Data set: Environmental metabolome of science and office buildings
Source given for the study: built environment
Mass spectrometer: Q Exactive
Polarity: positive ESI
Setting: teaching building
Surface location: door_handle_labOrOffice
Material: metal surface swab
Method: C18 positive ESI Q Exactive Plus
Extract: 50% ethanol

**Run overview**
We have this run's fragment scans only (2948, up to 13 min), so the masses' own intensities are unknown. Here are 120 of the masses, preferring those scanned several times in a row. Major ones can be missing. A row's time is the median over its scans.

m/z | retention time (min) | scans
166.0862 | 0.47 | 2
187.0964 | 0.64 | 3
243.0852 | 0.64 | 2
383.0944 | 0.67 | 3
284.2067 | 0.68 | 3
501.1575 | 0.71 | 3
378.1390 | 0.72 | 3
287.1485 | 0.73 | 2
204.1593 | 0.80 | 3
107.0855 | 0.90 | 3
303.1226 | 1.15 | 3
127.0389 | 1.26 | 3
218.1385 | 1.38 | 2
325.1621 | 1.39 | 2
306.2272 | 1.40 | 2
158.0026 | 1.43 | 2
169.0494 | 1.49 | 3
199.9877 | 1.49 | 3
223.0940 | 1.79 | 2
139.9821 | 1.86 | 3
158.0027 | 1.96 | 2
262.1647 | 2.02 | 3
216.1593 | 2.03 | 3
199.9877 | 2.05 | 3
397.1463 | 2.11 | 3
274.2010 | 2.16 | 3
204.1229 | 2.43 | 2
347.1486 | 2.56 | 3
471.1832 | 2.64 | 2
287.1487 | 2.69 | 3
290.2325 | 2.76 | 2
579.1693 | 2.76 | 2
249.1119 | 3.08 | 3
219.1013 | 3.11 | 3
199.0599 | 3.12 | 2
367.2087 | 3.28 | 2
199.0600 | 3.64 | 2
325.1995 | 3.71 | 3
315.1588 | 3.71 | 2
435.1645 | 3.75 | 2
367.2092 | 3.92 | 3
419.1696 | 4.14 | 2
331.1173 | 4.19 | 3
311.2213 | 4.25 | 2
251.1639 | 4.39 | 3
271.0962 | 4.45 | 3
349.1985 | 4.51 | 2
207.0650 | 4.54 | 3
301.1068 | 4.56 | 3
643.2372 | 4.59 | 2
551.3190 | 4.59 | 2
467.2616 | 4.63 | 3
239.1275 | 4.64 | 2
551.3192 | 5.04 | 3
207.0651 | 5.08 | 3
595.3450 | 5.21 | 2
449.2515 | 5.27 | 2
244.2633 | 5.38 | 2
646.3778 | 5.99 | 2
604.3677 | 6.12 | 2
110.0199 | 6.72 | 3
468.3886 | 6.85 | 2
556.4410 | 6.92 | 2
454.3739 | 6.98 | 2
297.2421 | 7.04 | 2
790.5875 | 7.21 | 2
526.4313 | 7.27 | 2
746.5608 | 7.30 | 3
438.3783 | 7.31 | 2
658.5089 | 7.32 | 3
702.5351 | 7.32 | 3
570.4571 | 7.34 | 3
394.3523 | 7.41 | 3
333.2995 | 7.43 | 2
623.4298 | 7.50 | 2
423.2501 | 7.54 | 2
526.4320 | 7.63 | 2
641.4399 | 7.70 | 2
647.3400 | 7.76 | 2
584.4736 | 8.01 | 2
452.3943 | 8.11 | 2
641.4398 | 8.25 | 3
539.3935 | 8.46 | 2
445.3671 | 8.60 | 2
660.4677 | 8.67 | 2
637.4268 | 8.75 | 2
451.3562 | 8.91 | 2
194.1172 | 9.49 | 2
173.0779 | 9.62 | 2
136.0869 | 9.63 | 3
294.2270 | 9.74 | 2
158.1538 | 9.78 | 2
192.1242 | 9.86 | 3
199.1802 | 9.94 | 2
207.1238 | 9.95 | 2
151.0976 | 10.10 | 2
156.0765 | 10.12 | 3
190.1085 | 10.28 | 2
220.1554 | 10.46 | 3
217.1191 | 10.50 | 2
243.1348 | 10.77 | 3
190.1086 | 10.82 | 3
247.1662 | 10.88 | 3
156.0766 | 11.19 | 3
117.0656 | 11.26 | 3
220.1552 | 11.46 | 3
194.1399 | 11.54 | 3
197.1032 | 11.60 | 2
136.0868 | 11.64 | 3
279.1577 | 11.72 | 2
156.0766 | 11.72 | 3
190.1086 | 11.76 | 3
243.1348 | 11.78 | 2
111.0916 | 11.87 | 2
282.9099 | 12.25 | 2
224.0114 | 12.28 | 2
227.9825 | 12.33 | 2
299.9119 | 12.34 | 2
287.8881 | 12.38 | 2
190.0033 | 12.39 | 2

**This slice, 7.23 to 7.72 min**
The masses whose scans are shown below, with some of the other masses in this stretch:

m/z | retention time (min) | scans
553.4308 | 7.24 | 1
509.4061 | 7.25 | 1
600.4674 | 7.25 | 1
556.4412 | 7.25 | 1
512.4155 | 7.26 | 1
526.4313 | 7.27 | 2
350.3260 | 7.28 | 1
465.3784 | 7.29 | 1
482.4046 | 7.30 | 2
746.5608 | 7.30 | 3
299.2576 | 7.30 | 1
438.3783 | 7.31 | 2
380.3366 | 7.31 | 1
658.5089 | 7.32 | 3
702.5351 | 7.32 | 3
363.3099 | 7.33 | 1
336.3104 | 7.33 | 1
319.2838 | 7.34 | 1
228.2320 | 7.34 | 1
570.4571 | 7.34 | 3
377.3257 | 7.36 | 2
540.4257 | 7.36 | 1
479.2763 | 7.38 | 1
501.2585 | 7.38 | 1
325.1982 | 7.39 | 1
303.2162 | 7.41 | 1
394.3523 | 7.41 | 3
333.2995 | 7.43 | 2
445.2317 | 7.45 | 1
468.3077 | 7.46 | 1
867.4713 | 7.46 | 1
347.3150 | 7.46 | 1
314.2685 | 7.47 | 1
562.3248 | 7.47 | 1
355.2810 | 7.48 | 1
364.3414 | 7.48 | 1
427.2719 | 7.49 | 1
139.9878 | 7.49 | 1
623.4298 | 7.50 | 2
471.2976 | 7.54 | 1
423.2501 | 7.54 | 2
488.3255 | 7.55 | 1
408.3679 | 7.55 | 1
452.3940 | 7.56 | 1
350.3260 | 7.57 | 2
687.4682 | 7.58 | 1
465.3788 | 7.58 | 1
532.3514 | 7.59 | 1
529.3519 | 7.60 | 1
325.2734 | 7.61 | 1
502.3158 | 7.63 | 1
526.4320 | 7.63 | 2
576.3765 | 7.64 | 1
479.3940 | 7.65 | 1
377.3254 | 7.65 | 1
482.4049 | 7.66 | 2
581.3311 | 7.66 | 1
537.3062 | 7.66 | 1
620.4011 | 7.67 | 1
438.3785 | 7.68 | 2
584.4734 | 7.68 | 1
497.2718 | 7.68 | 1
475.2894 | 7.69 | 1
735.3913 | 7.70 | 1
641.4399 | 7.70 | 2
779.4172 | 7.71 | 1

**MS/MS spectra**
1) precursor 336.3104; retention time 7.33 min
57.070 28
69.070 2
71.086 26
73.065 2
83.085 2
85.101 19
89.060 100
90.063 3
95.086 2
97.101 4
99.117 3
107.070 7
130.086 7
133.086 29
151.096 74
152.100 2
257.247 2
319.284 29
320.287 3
Tentatively Triethylene Glycol Monododecyl Ether, CCCCCCCCCCCCOCCOCCOCCO or a related isomer (C18H38O4, [M+NH4]+). Confidence 0.52. Class: Organooxygen compounds.
Peaks:
57.070 C4H9+
71.086 C5H11+
85.101 C6H13+
107.070 C4H11O3+
151.096 C6H15O4+
319.284 C18H39O4+

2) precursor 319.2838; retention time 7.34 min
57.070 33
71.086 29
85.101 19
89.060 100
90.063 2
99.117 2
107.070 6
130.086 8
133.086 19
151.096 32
Appears at about the same time as scan 1, and the two masses fit one molecule, C18H38O4, as [M+NH4]+ there and [M+H]+ here. Putatively Triethylene Glycol Monododecyl Ether (C18H38O4, [M+H]+): CCCCCCCCCCCCOCCOCCOCCO Chain isomers are possible.
Peaks:
57.070 C4H9+
71.086 C5H11+
85.101 C6H13+
99.117 C7H15+
107.070 C4H11O3+
151.096 C6H15O4+

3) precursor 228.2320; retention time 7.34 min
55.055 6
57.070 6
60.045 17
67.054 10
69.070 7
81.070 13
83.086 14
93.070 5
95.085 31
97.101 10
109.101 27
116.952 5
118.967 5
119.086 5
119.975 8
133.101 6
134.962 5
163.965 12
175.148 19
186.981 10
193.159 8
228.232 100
C14H30NO+; most likely C14H29NO as [M+H]+. No structure assigned. Confidence 0.85.
Candidates for C14H29NO [M+H]+, with the chance of each:
0.15 Tetradecanamide, CCCCCCCCCCCCCC(N)=O
0.07 N-dodecylacetamide, CCCCCCCCCCCCNC(C)=O
0.78 something else
Peaks:
55.055 C4H7+
57.070 C4H9+
60.045 C2H6NO+
67.054 C5H7+
69.070 C5H9+
81.070 C6H9+
83.086 C6H11+
93.070 C7H9+
95.085 C7H11+
97.101 C7H13+
109.101 C8H13+
228.232 C14H30NO+ precursor

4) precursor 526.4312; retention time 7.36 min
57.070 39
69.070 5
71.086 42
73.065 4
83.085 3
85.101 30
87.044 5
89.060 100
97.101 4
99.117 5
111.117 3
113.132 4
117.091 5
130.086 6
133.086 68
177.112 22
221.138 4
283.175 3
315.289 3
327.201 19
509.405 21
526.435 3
Tentatively CCCCCCCCCCCCCOCCOCCOCCOCCOCCOCCOCCO or a related isomer (C27H56O8, [M+NH4]+). Confidence 0.68. Class: Organooxygen compounds.
Peaks:
57.070 C4H9+
69.070 C5H9+
71.086 C5H11+
85.101 C6H13+
87.044 C4H7O2+
99.117 C7H15+
113.132 C8H17+
117.091 C6H13O2+
327.201 C14H31O8+
509.405 C27H57O8+
526.435 C27H60NO8+ precursor

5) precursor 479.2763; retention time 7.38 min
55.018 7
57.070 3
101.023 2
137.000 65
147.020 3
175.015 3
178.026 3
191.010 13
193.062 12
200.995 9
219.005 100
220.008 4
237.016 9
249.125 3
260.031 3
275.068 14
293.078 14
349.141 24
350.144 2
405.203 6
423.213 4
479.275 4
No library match. Tentative formulas, best first: C23H44O8P+ 0.78. Top candidate: [M+H]+ of C23H43O8P. Under C23H44O8P+: assigned ions: 423.213 C19H36O8P+, 405.203 C19H34O7P+, 349.141 C15H26O7P+, 293.078 C11H18O7P+, 237.016 C7H10O7P+, 219.005 C7H8O6P+, 200.995 C7H6O5P+, 193.062 C7H14O4P+, 191.010 C6H8O5P+, 137.000 C3H6O4P+, 55.018 C3H3O+.

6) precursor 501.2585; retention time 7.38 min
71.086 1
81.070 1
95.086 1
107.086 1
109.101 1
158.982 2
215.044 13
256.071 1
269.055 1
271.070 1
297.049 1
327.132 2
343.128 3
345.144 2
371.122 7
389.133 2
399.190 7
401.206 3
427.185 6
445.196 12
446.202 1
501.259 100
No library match. Tentative formulas, best first: C23H43NaO8P+ 0.10. Losses from the precursor: C4H8 to 445.196. Fragments with one fitting formula: 109.101 C8H13+, 107.086 C8H11+, 95.086 C7H11+, 81.070 C6H9+, 71.086 C5H11+.

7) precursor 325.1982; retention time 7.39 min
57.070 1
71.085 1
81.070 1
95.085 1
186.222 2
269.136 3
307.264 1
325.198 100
Tentative composition C16H30NaO5+. This scan alone may not settle the call. Confidence 0.77.
Peaks:
57.070 C4H9+
71.085 C5H11+
81.070 C6H9+
95.085 C7H11+
269.136 C12H22NaO5+
325.198 C16H30NaO5+ precursor

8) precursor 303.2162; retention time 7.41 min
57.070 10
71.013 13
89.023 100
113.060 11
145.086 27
[M+H]+ of C16H30O5; best candidate, uncertain: dibutyl 2-butoxybutanedioate, CCCCOC(=O)CC(OCCCC)C(=O)OCCCC. Confidence 0.60.
Candidates for C16H30O5 [M+H]+, with the chance of each:
0.60 dibutyl 2-butoxybutanedioate, CCCCOC(=O)CC(OCCCC)C(=O)OCCCC
0.09 bis(2-methylpropyl) 2-(2-methylpropoxy)butanedioate, CC(C)COC(=O)CC(OCC(C)C)C(=O)OCC(C)C
0.31 something else
Peaks:
57.070 C4H9+
71.013 C3H3O2+
89.023 C3H5O3+
113.060 C6H9O2+
145.086 C7H13O3+

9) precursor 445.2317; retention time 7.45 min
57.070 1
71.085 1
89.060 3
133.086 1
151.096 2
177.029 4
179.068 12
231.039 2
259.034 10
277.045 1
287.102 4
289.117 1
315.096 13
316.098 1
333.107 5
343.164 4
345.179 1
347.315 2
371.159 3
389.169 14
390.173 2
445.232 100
[M+Na]+ of C20H39O7P; best candidate, uncertain: dibutyl 2-dibutoxyphosphorylbutanedioate, CCCCOC(=O)CC(C(=O)OCCCC)P(=O)(OCCCC)OCCCC. Confidence 0.54. Class: Organic phosphonic acids and derivatives.
Candidates for C20H39O7P [M+Na]+, with the chance of each:
0.54 dibutyl 2-dibutoxyphosphorylbutanedioate, CCCCOC(=O)CC(C(=O)OCCCC)P(=O)(OCCCC)OCCCC
0.06 CC(C)COC(=O)CC(C(=O)OCC(C)C)P(=O)(OCC(C)C)OCC(C)C (in silico)
0.40 something else
Peaks:
57.070 C4H9+
71.085 C5H11+
89.060 C4H9O2+
133.086 C6H13O3+
151.096 C6H15O4+
177.029 C4H11NaO4P+
179.068 C8H12NaO3+
231.039 C7H13NaO5P+
259.034 C8H13NaO6P+
277.045 C8H15NaO7P+
287.102 C11H21NaO5P+
289.117 C11H23NaO5P+
315.096 C12H21NaO6P+
333.107 C12H23NaO7P+
343.164 C15H29NaO5P+
345.179 C15H31NaO5P+
371.159 C16H29NaO6P+
389.169 C16H31NaO7P+
445.232 C20H39NaO7P+ precursor

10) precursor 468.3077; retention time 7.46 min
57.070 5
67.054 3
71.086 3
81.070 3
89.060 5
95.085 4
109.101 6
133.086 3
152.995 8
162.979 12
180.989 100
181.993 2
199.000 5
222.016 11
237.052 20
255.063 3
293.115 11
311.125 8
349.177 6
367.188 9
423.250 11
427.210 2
C22H47NO7P+; most likely C22H43O7P as [M+NH4]+. No structure assigned. Confidence 0.73.
Peaks:
57.070 C4H9+
89.060 C4H9O2+
109.101 C8H13+
152.995 C3H6O5P+
162.979 C4H4O5P+
180.989 C4H6O6P+
199.000 C4H8O7P+
237.052 C8H14O6P+
311.125 C12H24O7P+
367.188 C16H32O7P+
423.250 C20H40O7P+

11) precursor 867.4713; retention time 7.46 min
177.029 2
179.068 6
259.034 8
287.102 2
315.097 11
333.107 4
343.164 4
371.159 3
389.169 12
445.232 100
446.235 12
Comes out with scan 9, and the two masses fit one molecule, C20H39O7P, as [M+Na]+ there and [2M+Na]+ here. So this ion is probably C40H78NaO14P2+.
Peaks:
179.068 C8H12NaO3+
259.034 C8H13NaO6P+
315.097 C12H21NaO6P+
389.169 C16H31NaO7P+
445.232 C20H39NaO7P+

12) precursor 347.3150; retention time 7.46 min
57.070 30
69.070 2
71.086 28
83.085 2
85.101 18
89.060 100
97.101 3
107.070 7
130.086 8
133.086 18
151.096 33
Likely 2-[2-(2-tetradecoxyethoxy)ethoxy]ethanol, CCCCCCCCCCCCCCOCCOCCOCCO or a close isomer (C20H42O4, [M+H]+). Confidence 0.71. Class: Organooxygen compounds.
Peaks:
57.070 C4H9+
71.086 C5H11+
85.101 C6H13+
107.070 C4H11O3+
151.096 C6H15O4+

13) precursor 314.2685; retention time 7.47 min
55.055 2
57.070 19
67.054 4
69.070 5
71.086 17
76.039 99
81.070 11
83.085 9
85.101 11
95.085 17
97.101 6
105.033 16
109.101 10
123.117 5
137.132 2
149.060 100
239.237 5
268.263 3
Likely N-palmitoylglycine, CCCCCCCCCCCCCCCC(=O)NCC(=O)O or a close isomer (C18H35NO3, [M+H]+). Confidence 0.88. Class: Carboxylic acids and derivatives.
Peaks:
57.070 C4H9+
67.054 C5H7+
69.070 C5H9+
71.086 C5H11+
76.039 C2H6NO2+
81.070 C6H9+
83.085 C6H11+
85.101 C6H13+
95.085 C7H11+
97.101 C7H13+
105.033 C7H5O+
109.101 C8H13+
123.117 C9H15+
239.237 C16H31O+

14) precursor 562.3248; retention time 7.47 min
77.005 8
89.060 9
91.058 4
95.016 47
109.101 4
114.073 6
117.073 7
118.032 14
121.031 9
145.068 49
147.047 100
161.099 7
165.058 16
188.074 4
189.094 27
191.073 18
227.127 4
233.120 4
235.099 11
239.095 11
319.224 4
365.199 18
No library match. Tentative formulas, best first: C24H52NO11S+ 0.11. Fragments with one fitting formula: 89.060 C4H9O2+.

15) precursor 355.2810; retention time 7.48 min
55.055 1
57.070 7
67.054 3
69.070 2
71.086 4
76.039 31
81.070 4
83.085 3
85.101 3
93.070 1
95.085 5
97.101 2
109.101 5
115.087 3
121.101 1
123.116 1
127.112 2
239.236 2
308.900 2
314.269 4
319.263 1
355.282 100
Tentative composition C19H40NaO4+. This scan alone may not settle the call.

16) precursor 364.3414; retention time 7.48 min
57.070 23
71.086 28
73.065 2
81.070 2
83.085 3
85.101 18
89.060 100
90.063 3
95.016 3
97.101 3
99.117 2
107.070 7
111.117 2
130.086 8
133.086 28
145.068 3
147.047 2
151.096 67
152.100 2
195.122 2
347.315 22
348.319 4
Comes out with scan 12, and together they fit one molecule, C20H42O4, as [M+H]+ there and [M+NH4]+ here. Tentatively 2-[2-(2-tetradecoxyethoxy)ethoxy]ethanol, CCCCCCCCCCCCCCOCCOCCOCCO or a related isomer (C20H42O4, [M+NH4]+). Confidence 0.59. Class: Organooxygen compounds.
Peaks:
57.070 C4H9+
71.086 C5H11+
85.101 C6H13+
107.070 C4H11O3+
151.096 C6H15O4+
347.315 C20H43O4+

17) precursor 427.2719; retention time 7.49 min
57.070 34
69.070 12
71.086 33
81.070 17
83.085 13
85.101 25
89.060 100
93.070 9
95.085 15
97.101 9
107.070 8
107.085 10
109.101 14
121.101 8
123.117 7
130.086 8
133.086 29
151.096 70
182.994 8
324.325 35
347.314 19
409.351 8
Tentative composition C20H43O7S+. This ion alone may not settle the call. Confidence 0.58.
Peaks:
57.070 C4H9+
69.070 C5H9+
71.086 C5H11+
81.070 C6H9+
83.085 C6H11+
85.101 C6H13+
89.060 C4H9O2+
93.070 C7H9+
95.085 C7H11+
97.101 C7H13+
107.070 C4H11O3+
107.085 C8H11+
109.101 C8H13+
121.101 C9H13+
123.117 C9H15+
133.086 C6H13O3+
151.096 C6H15O4+
347.314 C20H43O4+

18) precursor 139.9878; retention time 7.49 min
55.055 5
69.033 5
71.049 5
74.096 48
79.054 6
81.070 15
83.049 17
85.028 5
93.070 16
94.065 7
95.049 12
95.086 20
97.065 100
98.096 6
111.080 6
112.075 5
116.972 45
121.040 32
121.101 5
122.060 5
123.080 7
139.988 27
Reads as inorganic or metal-containing ion. This scan alone may not settle the call. Confidence 0.78.

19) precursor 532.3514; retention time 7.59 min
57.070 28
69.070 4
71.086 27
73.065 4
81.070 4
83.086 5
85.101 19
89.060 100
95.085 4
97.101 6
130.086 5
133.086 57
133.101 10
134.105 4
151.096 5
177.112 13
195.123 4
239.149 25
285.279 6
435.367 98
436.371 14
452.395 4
Tentatively CCCCCCCCCCCCCCOCCOCCOCCOCCOCCOS(=O)(=O)O or a related isomer (C24H50O9S, [M+NH4]+). Confidence 0.68. Class: Organic sulfuric acids and derivatives.
Peaks:
57.070 C4H9+
69.070 C5H9+
71.086 C5H11+
73.065 C4H9O+
83.086 C6H11+
85.101 C6H13+
89.060 C4H9O2+
97.101 C7H13+
133.086 C6H13O3+
133.101 C10H13+
151.096 C6H15O4+
177.112 C8H17O4+
239.149 C10H23O6+
285.279 C18H37O2+
435.367 C24H51O6+

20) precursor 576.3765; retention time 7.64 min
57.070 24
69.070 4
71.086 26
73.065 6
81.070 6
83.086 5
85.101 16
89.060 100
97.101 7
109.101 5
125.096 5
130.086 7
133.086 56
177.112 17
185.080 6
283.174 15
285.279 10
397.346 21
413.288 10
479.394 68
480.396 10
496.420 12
Tentatively CCCCCCCCCCCCCCOCCOCCOCCOCCOCCOCCOS(=O)(=O)O or a related isomer (C26H54O10S, [M+NH4]+). Confidence 0.56. Class: Organic sulfuric acids and derivatives.
Peaks:
57.070 C4H9+
69.070 C5H9+
71.086 C5H11+
73.065 C4H9O+
81.070 C6H9+
83.086 C6H11+
85.101 C6H13+
89.060 C4H9O2+
97.101 C7H13+
109.101 C8H13+
125.096 C8H13O+
133.086 C6H13O3+
177.112 C8H17O4+
185.080 C9H13O4+
283.174 C12H27O7+
285.279 C18H37O2+
413.288 C23H41O6+
479.394 C26H55O7+

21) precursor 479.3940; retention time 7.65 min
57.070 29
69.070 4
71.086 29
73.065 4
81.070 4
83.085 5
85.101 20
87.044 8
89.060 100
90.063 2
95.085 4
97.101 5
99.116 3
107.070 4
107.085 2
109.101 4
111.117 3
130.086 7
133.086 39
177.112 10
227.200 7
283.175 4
Tentatively 3,6,9,12,15,18-Hexaoxadotriacontan-1-ol, CCCCCCCCCCCCCCOCCOCCOCCOCCOCCOCCO or a related isomer (C26H54O7, [M+H]+). Confidence 0.65. Class: Organooxygen compounds.
Peaks:
57.070 C4H9+
69.070 C5H9+
71.086 C5H11+
73.065 C4H9O+
81.070 C6H9+
83.085 C6H11+
85.101 C6H13+
87.044 C4H7O2+
95.085 C7H11+
97.101 C7H13+
227.200 C14H27O2+
283.175 C12H27O7+

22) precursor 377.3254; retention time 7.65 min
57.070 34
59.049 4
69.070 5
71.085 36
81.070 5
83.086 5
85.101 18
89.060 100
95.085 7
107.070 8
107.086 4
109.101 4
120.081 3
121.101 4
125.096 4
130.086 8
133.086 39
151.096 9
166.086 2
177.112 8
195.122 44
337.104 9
Tentatively 2-[2-[2-(2-tridecoxyethoxy)ethoxy]ethoxy]ethanol, CCCCCCCCCCCCCOCCOCCOCCOCCO or a related isomer (C21H44O5, [M+H]+). Confidence 0.57. Class: Organooxygen compounds.
Peaks:
57.070 C4H9+
59.049 C3H7O+
69.070 C5H9+
71.085 C5H11+
81.070 C6H9+
83.086 C6H11+
85.101 C6H13+
95.085 C7H11+
107.070 C4H11O3+
107.086 C8H11+
109.101 C8H13+
121.101 C9H13+
151.096 C6H15O4+
195.122 C8H19O5+

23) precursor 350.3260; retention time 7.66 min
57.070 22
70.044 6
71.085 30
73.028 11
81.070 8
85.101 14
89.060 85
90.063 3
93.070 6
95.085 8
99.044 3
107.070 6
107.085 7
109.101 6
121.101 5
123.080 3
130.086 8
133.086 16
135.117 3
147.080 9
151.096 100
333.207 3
Tentatively 2-[2-(2-tridecoxyethoxy)ethoxy]ethanol, CCCCCCCCCCCCCOCCOCCOCCO or a related isomer (C19H40O4, [M+NH4]+). Confidence 0.55. Class: Organooxygen compounds.
Peaks:
57.070 C4H9+
71.085 C5H11+
73.028 C3H5O2+
81.070 C6H9+
85.101 C6H13+
93.070 C7H9+
95.085 C7H11+
107.070 C4H11O3+
107.085 C8H11+
109.101 C8H13+
121.101 C9H13+
151.096 C6H15O4+

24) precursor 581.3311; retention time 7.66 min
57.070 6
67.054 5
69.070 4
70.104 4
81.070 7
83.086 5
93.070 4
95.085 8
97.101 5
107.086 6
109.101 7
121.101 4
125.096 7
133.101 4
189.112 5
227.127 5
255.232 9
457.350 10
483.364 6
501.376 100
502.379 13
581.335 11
Comes out with scan 20, and the two masses fit one molecule, C26H54O10S, as [M+NH4]+ there and [M+Na]+ here. Going by this scan only: Tentative composition C29H50NaO10+. This scan alone may not settle the call. Much of the strong signal is not assigned to this ion.

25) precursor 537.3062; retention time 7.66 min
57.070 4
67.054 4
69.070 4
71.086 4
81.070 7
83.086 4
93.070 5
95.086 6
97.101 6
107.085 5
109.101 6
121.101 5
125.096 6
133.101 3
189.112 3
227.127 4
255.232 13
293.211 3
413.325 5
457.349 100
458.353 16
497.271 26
Elutes with scan 19, and the two masses fit one molecule, C24H50O9S, as [M+NH4]+ there and [M+Na]+ here. Tentatively CCCCCCCCCCCCCCOCCOCCOCCOCCOCCOS(=O)(=O)O or a related isomer (C24H50O9S, [M+Na]+). Confidence 0.62. Class: Organic sulfuric acids and derivatives. This ion alone may not settle the call.
Peaks:
81.070 C6H9+
93.070 C7H9+
95.086 C7H11+
97.101 C7H13+
107.085 C8H11+
109.101 C8H13+
121.101 C9H13+
125.096 C8H13O+
255.232 C16H31O2+
457.349 C24H50NaO6+

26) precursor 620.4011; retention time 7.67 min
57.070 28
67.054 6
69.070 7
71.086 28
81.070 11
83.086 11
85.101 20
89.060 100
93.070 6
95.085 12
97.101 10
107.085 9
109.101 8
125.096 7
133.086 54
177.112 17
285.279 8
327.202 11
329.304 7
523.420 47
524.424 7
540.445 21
Tentatively CCCCCCCCCCCCCCOCCOCCOCCOCCOCCOCCOCCOS(=O)(=O)O or a related isomer (C28H58O11S, [M+NH4]+). Confidence 0.69. Class: Organic sulfuric acids and derivatives.
Peaks:
57.070 C4H9+
67.054 C5H7+
69.070 C5H9+
71.086 C5H11+
81.070 C6H9+
83.086 C6H11+
85.101 C6H13+
89.060 C4H9O2+
93.070 C7H9+
95.085 C7H11+
97.101 C7H13+
107.085 C8H11+
109.101 C8H13+
125.096 C8H13O+
133.086 C6H13O3+
177.112 C8H17O4+
285.279 C18H37O2+
327.202 C21H29NS+•
329.304 C20H41O3+
523.420 C28H59O8+

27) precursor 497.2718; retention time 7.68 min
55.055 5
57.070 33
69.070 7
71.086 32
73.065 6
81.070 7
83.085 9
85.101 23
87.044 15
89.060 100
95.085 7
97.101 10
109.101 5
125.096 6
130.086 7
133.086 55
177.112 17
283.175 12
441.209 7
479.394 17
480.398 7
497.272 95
C24H42NaO9+; most likely C24H42O9 as [M+Na]+. No structure assigned. This scan alone may not settle the call. Confidence 0.86.
Peaks:
55.055 C4H7+
57.070 C4H9+
69.070 C5H9+
71.086 C5H11+
73.065 C4H9O+
81.070 C6H9+
83.085 C6H11+
85.101 C6H13+
87.044 C4H7O2+
89.060 C4H9O2+
95.085 C7H11+
97.101 C7H13+
109.101 C8H13+
125.096 C8H13O+
133.086 C6H13O3+
177.112 C8H17O4+
283.175 C12H27O7+
441.209 C20H34NaO9+
497.272 C24H42NaO9+ precursor

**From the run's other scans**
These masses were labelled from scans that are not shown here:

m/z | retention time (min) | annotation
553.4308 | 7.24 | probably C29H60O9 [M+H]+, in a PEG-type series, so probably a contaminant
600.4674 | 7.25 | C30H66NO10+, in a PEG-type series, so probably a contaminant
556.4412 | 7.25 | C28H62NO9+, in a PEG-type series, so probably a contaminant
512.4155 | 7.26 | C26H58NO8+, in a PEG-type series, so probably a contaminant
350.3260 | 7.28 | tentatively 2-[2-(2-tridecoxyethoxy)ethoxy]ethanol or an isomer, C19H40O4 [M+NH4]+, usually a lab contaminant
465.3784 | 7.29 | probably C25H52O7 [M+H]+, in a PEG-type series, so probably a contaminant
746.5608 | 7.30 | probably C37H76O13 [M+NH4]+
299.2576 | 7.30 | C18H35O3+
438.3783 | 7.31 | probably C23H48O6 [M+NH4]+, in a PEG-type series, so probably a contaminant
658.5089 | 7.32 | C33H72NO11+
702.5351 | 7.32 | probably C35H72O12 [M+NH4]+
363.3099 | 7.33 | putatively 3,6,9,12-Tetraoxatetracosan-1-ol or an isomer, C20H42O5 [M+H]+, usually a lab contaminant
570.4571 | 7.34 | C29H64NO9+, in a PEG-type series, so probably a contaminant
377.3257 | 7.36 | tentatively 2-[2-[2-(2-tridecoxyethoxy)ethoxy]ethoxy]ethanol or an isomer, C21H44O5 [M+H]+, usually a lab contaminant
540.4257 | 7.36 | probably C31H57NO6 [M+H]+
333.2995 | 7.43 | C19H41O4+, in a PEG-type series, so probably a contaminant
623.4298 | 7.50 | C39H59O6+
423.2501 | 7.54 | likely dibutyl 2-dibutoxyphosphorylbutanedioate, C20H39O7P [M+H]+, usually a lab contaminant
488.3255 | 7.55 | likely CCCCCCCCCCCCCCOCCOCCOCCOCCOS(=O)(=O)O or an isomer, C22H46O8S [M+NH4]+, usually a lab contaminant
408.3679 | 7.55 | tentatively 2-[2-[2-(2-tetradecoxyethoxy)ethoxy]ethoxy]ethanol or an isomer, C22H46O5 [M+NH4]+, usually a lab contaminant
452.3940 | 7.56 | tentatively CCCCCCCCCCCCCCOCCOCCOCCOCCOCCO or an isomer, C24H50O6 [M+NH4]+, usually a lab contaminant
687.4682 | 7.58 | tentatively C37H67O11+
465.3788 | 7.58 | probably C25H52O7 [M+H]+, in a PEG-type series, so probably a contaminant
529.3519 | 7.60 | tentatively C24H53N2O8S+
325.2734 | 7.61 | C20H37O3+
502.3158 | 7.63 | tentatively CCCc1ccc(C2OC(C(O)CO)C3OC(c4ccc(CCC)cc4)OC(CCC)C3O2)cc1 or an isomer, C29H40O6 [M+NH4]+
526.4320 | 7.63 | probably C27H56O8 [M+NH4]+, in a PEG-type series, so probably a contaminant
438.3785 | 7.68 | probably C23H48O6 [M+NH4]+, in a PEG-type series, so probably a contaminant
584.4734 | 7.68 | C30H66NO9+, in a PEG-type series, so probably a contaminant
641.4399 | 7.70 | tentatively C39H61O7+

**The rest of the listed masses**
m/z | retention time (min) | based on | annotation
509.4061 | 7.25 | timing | probably [M+H]+ of the molecule that gives 526.4313 (tentatively CCCCCCCCCCCCCOCCOCCOCCOCCOCCOCCOCCO or an isomer), usually a lab contaminant
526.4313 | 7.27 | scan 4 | tentatively CCCCCCCCCCCCCOCCOCCOCCOCCOCCOCCOCCO or an isomer, C27H56O8 [M+NH4]+, usually a lab contaminant
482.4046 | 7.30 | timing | probably [M+NH4]+ of the molecule that gives 465.3784 (C25H52O7), in a PEG-type series, so probably a contaminant
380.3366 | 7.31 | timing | probably [M+NH4]+ of the molecule that gives 363.3099 (putatively 3,6,9,12-Tetraoxatetracosan-1-ol or an isomer), usually a lab contaminant
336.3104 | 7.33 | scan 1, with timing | probably [M+NH4]+ of the molecule that gives 319.2838 (putatively Triethylene Glycol Monododecyl Ether or an isomer), usually a lab contaminant
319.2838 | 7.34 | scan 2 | putatively Triethylene Glycol Monododecyl Ether or an isomer, C18H38O4 [M+H]+, usually a lab contaminant
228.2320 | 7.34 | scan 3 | probably C14H29NO [M+H]+
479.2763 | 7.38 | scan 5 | not assigned
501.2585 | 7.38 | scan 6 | not assigned
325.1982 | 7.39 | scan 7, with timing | probably [M+Na]+ of the molecule that gives 303.2162 (tentatively dibutyl 2-butoxybutanedioate), usually a lab contaminant
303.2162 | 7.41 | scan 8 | tentatively dibutyl 2-butoxybutanedioate, C16H30O5 [M+H]+, usually a lab contaminant
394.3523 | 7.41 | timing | probably [M+NH4]+ of the molecule that gives 377.3257 (C21H44O5), usually a lab contaminant
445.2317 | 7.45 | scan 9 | tentatively dibutyl 2-dibutoxyphosphorylbutanedioate, C20H39O7P [M+Na]+, usually a lab contaminant
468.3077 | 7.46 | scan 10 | probably C22H43O7P [M+NH4]+
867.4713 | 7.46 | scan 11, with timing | probably [2M+Na]+ of the molecule that gives 445.2317 (tentatively dibutyl 2-dibutoxyphosphorylbutanedioate), usually a lab contaminant
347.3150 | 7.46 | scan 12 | likely 2-[2-(2-tetradecoxyethoxy)ethoxy]ethanol or an isomer, C20H42O4 [M+H]+, usually a lab contaminant
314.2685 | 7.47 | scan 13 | likely N-palmitoylglycine or an isomer, C18H35NO3 [M+H]+
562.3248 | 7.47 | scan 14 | not assigned
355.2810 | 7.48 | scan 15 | tentatively C19H40NaO4+
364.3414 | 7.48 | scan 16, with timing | probably [M+NH4]+ of the molecule that gives 347.3150 (likely 2-[2-(2-tetradecoxyethoxy)ethoxy]ethanol or an isomer), usually a lab contaminant
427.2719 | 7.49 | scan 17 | tentatively C20H43O7S+
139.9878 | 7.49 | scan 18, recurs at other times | probably an inorganic or metal-containing ion (perhaps background, or a peak's tail)
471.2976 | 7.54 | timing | probably [M+H]+ of the molecule that gives 488.3255 (likely CCCCCCCCCCCCCCOCCOCCOCCOCCOS(=O)(=O)O or an isomer), usually a lab contaminant
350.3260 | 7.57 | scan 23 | tentatively 2-[2-(2-tridecoxyethoxy)ethoxy]ethanol or an isomer, C19H40O4 [M+NH4]+, usually a lab contaminant
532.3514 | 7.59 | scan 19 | tentatively CCCCCCCCCCCCCCOCCOCCOCCOCCOCCOS(=O)(=O)O or an isomer, C24H50O9S [M+NH4]+, usually a lab contaminant
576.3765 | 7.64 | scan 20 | tentatively CCCCCCCCCCCCCCOCCOCCOCCOCCOCCOCCOS(=O)(=O)O or an isomer, C26H54O10S [M+NH4]+, usually a lab contaminant
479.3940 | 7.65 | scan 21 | tentatively 3,6,9,12,15,18-Hexaoxadotriacontan-1-ol or an isomer, C26H54O7 [M+H]+, usually a lab contaminant
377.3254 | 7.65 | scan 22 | tentatively 2-[2-[2-(2-tridecoxyethoxy)ethoxy]ethoxy]ethanol or an isomer, C21H44O5 [M+H]+, usually a lab contaminant
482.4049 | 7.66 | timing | probably [M+NH4]+ of the molecule that gives 465.3788 (C25H52O7), in a PEG-type series, so probably a contaminant
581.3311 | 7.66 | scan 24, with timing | tentatively C29H50NaO10+ (the spectrum may be mixed), though it may just be [M+Na]+ of the molecule that gives 576.3765 (tentatively CCCCCCCCCCCCCCOCCOCCOCCOCCOCCOCCOS(=O)(=O)O or an isomer), usually a lab contaminant
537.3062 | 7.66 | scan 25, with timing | probably [M+Na]+ of the molecule that gives 532.3514 (tentatively CCCCCCCCCCCCCCOCCOCCOCCOCCOCCOS(=O)(=O)O or an isomer), usually a lab contaminant
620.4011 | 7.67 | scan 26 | tentatively CCCCCCCCCCCCCCOCCOCCOCCOCCOCCOCCOCCOS(=O)(=O)O or an isomer, C28H58O11S [M+NH4]+, usually a lab contaminant
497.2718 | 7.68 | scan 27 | probably C24H42O9 [M+Na]+
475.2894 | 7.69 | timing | probably [M+H]+ of the molecule that gives 497.2718 (C24H42O9)
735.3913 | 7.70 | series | probably a PEG-type polymer or detergent, one of a series 44.026 Da apart in neutral mass
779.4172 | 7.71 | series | probably a PEG-type polymer or detergent, one of a series 44.026 Da apart in neutral mass

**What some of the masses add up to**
- At 7.27 min, 2 masses probably come from one molecule, tentatively CCCCCCCCCCCCCOCCOCCOCCOCCOCCOCCOCCO or an isomer (C27H56O8), usually a lab contaminant: 526.4313 [M+NH4]+ and 509.4061 [M+H]+.
- At 7.29 min, 2 masses probably come from one molecule, C25H52O7, in a PEG-type series, so probably a contaminant: 465.3784 [M+H]+ and 482.4046 [M+NH4]+.
- At 7.33 min, 2 masses probably come from one molecule, putatively 3,6,9,12-Tetraoxatetracosan-1-ol or an isomer (C20H42O5), usually a lab contaminant: 363.3099 [M+H]+ and 380.3366 [M+NH4]+.
- At 7.34 min, 2 masses probably come from one molecule, putatively Triethylene Glycol Monododecyl Ether or an isomer (C18H38O4), usually a lab contaminant: 319.2838 [M+H]+ and 336.3104 [M+NH4]+.
- At 7.36 min, 2 masses probably come from one molecule, tentatively 2-[2-[2-(2-tridecoxyethoxy)ethoxy]ethoxy]ethanol or an isomer (C21H44O5), usually a lab contaminant: 377.3257 [M+H]+ and 394.3523 [M+NH4]+.
- At 7.41 min, 2 masses probably come from one molecule, tentatively dibutyl 2-butoxybutanedioate (C16H30O5), usually a lab contaminant: 303.2162 [M+H]+ and 325.1982 [M+Na]+.
- At 7.45 min, 2 masses probably come from one molecule, tentatively dibutyl 2-dibutoxyphosphorylbutanedioate (C20H39O7P), usually a lab contaminant: 445.2317 [M+Na]+ and 867.4713 [2M+Na]+.
- At 7.46 min, 2 masses probably come from one molecule, likely 2-[2-(2-tetradecoxyethoxy)ethoxy]ethanol or an isomer (C20H42O4), usually a lab contaminant: 347.3150 [M+H]+ and 364.3414 [M+NH4]+.
- At 7.55 min, 2 masses probably come from one molecule, likely CCCCCCCCCCCCCCOCCOCCOCCOCCOS(=O)(=O)O or an isomer (C22H46O8S), usually a lab contaminant: 488.3255 [M+NH4]+ and 471.2976 [M+H]+.
- At 7.58 min, 2 masses probably come from one molecule, C25H52O7, in a PEG-type series, so probably a contaminant: 465.3788 [M+H]+ and 482.4049 [M+NH4]+.
- At 7.59 min, 2 masses probably come from one molecule, tentatively CCCCCCCCCCCCCCOCCOCCOCCOCCOCCOS(=O)(=O)O or an isomer (C24H50O9S), usually a lab contaminant: 532.3514 [M+NH4]+ and 537.3062 [M+Na]+.
- At 7.68 min, 2 masses probably come from one molecule, C24H42O9: 497.2718 [M+Na]+ and 475.2894 [M+H]+.